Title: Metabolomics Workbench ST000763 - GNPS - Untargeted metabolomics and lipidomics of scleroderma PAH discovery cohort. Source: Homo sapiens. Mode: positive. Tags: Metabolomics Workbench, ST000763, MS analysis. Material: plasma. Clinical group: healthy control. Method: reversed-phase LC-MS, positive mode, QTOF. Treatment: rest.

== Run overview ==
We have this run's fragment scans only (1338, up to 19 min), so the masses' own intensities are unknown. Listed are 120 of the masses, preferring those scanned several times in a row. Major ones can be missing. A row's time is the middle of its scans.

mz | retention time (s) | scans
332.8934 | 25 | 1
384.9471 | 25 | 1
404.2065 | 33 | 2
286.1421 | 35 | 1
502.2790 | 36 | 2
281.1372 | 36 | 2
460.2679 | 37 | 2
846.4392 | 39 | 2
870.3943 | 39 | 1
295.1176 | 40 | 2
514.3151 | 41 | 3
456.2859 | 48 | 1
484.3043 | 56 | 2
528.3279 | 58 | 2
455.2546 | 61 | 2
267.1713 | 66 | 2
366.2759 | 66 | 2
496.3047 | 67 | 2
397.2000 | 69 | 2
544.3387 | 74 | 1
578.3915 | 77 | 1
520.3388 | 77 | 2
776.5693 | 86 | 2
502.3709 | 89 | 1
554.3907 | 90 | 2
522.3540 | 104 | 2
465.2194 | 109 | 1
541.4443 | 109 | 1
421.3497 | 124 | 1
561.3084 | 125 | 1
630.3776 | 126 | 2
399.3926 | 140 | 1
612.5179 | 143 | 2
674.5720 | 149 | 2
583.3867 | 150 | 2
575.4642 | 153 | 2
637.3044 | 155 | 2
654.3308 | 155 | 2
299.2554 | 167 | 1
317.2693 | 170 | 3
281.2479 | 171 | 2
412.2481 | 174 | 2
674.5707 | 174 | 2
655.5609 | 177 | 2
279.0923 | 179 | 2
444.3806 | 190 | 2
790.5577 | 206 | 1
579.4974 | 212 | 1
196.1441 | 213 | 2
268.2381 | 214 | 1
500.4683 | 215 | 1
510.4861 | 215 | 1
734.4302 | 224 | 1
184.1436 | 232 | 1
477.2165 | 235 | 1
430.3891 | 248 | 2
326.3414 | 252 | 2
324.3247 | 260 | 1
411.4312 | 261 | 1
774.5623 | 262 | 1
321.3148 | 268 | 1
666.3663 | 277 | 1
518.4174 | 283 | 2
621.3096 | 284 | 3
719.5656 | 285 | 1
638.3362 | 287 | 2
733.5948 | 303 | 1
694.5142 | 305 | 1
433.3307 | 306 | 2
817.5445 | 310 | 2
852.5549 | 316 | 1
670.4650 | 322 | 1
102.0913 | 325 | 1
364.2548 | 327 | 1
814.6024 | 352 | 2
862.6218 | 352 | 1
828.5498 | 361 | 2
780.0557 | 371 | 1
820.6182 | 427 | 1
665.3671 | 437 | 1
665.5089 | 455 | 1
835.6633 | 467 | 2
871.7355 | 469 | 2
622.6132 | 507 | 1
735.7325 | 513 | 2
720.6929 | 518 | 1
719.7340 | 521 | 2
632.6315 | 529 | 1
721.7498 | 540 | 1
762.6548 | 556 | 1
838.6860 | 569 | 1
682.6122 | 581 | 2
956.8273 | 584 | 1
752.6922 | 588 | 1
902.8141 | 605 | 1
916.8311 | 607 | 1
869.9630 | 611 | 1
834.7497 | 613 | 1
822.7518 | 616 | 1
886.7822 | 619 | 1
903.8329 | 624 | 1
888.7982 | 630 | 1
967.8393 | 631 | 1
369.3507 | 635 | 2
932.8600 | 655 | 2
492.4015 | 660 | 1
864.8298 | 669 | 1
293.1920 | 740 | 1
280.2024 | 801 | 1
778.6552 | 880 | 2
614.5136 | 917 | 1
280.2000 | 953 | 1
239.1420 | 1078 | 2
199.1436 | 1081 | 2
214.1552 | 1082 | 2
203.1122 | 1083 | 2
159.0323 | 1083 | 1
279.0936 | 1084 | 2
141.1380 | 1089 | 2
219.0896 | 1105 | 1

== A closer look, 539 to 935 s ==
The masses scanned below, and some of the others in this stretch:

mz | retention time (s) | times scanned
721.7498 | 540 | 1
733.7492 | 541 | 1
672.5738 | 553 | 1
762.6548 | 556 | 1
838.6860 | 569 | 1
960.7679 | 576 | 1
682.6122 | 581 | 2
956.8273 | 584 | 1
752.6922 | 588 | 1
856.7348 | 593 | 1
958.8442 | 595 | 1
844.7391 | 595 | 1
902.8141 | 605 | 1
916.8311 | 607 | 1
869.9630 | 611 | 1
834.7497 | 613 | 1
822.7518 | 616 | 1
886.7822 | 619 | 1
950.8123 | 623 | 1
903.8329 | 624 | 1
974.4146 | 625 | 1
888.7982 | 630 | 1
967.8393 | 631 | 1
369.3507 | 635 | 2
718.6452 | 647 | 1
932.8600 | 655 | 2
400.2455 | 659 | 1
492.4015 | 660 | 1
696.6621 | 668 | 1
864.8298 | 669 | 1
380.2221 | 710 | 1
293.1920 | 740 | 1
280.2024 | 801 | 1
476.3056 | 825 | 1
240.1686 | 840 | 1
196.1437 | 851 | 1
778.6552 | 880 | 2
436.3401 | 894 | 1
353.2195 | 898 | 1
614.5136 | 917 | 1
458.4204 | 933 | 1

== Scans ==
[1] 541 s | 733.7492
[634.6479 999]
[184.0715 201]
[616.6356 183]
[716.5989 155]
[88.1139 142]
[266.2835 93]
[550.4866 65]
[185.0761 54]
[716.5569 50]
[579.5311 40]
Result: Tentative formulas, best first: C48H97N2O2+, score 0.17. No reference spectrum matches.

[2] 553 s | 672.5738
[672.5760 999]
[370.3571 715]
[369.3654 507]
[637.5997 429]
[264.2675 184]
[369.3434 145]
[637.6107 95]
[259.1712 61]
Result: Best ion formula, uncertain: C47H75O2+. The selected precursor is its M+1 isotope peak.

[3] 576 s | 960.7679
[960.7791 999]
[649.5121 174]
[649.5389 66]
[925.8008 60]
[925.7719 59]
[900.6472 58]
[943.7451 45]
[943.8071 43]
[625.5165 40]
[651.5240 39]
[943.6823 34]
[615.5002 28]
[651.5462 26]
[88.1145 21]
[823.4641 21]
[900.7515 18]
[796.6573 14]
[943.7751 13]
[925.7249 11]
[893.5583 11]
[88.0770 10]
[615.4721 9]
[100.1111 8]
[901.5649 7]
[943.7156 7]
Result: Neutral losses: NH3 to 943.7451, C2H4O2 to 900.7515. No confident formula. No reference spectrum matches.

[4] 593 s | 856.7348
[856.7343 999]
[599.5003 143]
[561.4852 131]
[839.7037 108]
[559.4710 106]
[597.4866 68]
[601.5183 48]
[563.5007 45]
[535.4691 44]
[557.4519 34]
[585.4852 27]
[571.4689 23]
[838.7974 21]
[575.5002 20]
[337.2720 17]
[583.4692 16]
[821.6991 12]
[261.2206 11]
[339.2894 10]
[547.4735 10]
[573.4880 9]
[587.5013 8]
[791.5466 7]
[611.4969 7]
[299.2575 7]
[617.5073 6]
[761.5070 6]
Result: Composition C54H98NO6+; not identified further. Class: Glycerolipids.
Peaks: m/z 261.2206 C18H29O+; m/z 299.2575 C18H35O3+; m/z 337.2720 C21H37O3+; m/z 339.2894 C21H39O3+; m/z 535.4691 C34H63O4+; m/z 547.4735 C35H63O4+; m/z 559.4710 C36H63O4+; m/z 561.4852 C36H65O4+; m/z 563.5007 C36H67O4+; m/z 571.4689 C37H63O4+; m/z 573.4880 C37H65O4+; m/z 575.5002 C37H67O4+; m/z 583.4692 C38H63O4+; m/z 585.4852 C38H65O4+; m/z 587.5013 C38H67O4+; m/z 597.4866 C39H65O4+; m/z 599.5003 C39H67O4+; m/z 601.5183 C39H69O4+; m/z 821.6991 C54H93O5+; m/z 856.7343 precursor

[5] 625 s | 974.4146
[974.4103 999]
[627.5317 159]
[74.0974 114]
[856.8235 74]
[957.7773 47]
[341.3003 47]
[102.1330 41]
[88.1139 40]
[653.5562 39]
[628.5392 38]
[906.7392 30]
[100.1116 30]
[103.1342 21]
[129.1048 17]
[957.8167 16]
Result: By mass alone: 100.1116 C6H14N+, 74.0974 C4H12N+. No confident formula. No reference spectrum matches.

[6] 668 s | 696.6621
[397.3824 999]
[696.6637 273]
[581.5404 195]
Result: [M+NH4]+ of C47H82O2: SE 29:1/18:1, CCCCCCCCC=CCCCCCCCC(=O)OC1CCC2(C)C(=CCC3C2CCC2(C)C(C(C)CCC(CC)C(C)C)CCC32)C1, or an isomer much like it. Class: Steroids and steroid derivatives.
Peaks: m/z 397.3824 C29H49+; m/z 696.6637 precursor
Candidates for C47H82O2 [M+NH4]+, with the chance of each: 0.28 SE 29:1/18:1, CCCCCCCCC=CCCCCCCCC(=O)OC1CCC2(C)C(=CCC3C2CCC2(C)C(C(C)CCC(CC)C(C)C)CCC32)C1; 0.72 something else

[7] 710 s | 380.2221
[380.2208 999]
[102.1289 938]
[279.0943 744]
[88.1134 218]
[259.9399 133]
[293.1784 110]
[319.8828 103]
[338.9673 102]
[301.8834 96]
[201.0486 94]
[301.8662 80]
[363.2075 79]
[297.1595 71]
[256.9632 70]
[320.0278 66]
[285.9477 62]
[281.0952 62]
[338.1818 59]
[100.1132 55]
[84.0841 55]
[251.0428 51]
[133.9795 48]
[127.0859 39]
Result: By mass alone: 102.1289 C6H16N+, 100.1132 C6H14N+. No confident formula. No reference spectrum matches.

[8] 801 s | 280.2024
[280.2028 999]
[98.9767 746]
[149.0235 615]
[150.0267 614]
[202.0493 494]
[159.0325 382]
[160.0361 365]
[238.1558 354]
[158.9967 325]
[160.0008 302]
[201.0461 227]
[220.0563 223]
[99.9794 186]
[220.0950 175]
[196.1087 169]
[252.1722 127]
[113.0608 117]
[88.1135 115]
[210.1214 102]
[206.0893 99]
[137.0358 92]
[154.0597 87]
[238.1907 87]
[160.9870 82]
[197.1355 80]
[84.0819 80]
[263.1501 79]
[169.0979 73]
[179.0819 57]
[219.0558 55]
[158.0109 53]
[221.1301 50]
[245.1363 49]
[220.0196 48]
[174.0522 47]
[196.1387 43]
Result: Neutral losses: C2H4 to 252.1722, C3H6 to 238.1558. By mass alone: 113.0608 C6H9O2+, 84.0819 C5H10N+. No confident formula. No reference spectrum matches.

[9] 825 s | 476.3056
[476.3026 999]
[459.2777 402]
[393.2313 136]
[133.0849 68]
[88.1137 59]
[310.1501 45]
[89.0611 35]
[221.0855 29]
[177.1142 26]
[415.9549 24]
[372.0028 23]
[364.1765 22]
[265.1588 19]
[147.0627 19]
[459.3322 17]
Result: Tentative formulas, best first: C24H46NO6S+, score 0.10. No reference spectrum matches.

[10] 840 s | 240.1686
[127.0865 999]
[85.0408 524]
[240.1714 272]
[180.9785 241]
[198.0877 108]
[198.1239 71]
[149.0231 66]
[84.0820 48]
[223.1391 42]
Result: Tentative formulas, best first: C12H22N3O2+, score 0.34. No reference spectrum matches.

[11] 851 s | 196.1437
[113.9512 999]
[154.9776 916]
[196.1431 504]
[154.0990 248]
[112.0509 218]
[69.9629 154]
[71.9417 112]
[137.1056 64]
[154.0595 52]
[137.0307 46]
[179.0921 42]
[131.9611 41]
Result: Best ion formula, uncertain: C10H18N3O+. This ion alone may not settle the call. Much of the strong signal is not assigned to this ion.

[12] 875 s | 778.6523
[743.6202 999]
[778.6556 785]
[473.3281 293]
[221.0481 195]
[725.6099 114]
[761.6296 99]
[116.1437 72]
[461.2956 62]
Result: Neutral losses: H2O + NH3 to 743.6202. By mass alone: 116.1437 C7H18N+. No confident formula. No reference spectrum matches.

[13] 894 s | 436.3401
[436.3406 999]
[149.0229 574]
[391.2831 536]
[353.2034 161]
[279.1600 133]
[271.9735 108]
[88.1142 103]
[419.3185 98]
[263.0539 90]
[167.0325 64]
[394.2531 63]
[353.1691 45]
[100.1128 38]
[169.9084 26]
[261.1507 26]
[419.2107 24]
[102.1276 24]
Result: Ion C26H46NO4+, likely [M+NH4]+ of C26H42O4; structure open. Class: Benzene and substituted derivatives. This scan alone may not settle the call.
Peaks: m/z 149.0229 C8H5O3+; m/z 279.1600 C16H23O4+; m/z 391.2831 C24H39O4+; m/z 419.3185 C26H43O4+; m/z 436.3406 precursor

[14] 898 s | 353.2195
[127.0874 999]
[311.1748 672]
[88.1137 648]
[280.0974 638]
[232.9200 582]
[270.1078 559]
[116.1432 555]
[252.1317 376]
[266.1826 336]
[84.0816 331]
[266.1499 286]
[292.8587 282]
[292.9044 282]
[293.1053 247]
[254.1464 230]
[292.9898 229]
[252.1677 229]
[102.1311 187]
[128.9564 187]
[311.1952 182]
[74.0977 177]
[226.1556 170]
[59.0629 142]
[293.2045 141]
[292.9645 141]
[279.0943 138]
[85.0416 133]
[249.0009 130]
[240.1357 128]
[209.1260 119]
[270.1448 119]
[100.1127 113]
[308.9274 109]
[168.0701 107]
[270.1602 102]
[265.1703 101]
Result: Neutral losses: C3H6 to 311.1748. By mass alone: 127.0874 C6H11N2O+, 116.1432 C7H18N+, 100.1127 C6H14N+, 84.0816 C5H10N+. Often a marker: 84.0816 (lysine or pipecolate immonium); isomers are possible. No confident formula. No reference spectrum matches.

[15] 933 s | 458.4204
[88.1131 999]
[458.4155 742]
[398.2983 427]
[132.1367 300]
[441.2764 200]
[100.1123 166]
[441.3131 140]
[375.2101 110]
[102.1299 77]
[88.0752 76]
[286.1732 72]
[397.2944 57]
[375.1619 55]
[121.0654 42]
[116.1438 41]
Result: By mass alone: 100.1123 C6H14N+, 88.1131 C5H14N+, 88.0752 C4H10NO+. No confident formula. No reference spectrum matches.

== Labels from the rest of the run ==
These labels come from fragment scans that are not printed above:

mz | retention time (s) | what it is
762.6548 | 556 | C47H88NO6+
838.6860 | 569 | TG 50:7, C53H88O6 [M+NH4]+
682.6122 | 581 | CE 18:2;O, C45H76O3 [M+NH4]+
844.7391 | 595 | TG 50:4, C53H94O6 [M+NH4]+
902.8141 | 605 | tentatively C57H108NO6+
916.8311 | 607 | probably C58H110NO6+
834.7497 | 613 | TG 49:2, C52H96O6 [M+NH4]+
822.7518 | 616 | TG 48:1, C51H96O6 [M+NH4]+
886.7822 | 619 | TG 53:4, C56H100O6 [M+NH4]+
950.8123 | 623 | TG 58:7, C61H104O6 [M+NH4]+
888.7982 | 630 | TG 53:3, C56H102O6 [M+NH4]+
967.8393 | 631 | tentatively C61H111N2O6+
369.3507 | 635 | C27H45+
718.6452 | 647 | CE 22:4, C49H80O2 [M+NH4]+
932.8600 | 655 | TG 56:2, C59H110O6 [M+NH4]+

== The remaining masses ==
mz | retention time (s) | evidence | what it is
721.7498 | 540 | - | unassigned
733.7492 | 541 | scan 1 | unassigned
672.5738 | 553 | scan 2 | perhaps an isotope peak of C47H75O2+
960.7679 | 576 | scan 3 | unassigned
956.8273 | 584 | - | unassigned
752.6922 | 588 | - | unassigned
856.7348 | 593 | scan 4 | C54H98NO6+
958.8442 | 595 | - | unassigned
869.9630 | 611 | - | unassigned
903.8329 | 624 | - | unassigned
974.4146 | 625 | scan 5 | unassigned
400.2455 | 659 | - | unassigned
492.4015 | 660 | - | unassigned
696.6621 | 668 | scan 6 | SE 29:1/18:1 or an isomer, C47H82O2 [M+NH4]+
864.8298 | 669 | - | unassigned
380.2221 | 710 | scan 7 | unassigned
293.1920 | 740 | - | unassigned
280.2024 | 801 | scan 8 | unassigned
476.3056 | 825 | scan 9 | unassigned
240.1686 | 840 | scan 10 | unassigned
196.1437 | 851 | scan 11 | tentatively C10H18N3O+ (the spectrum may be mixed)
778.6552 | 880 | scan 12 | unassigned
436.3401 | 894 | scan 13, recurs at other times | probably C26H42O4 [M+NH4]+ (perhaps background, or a peak's tail)
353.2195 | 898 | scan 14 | unassigned
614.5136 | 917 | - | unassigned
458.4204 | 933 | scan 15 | unassigned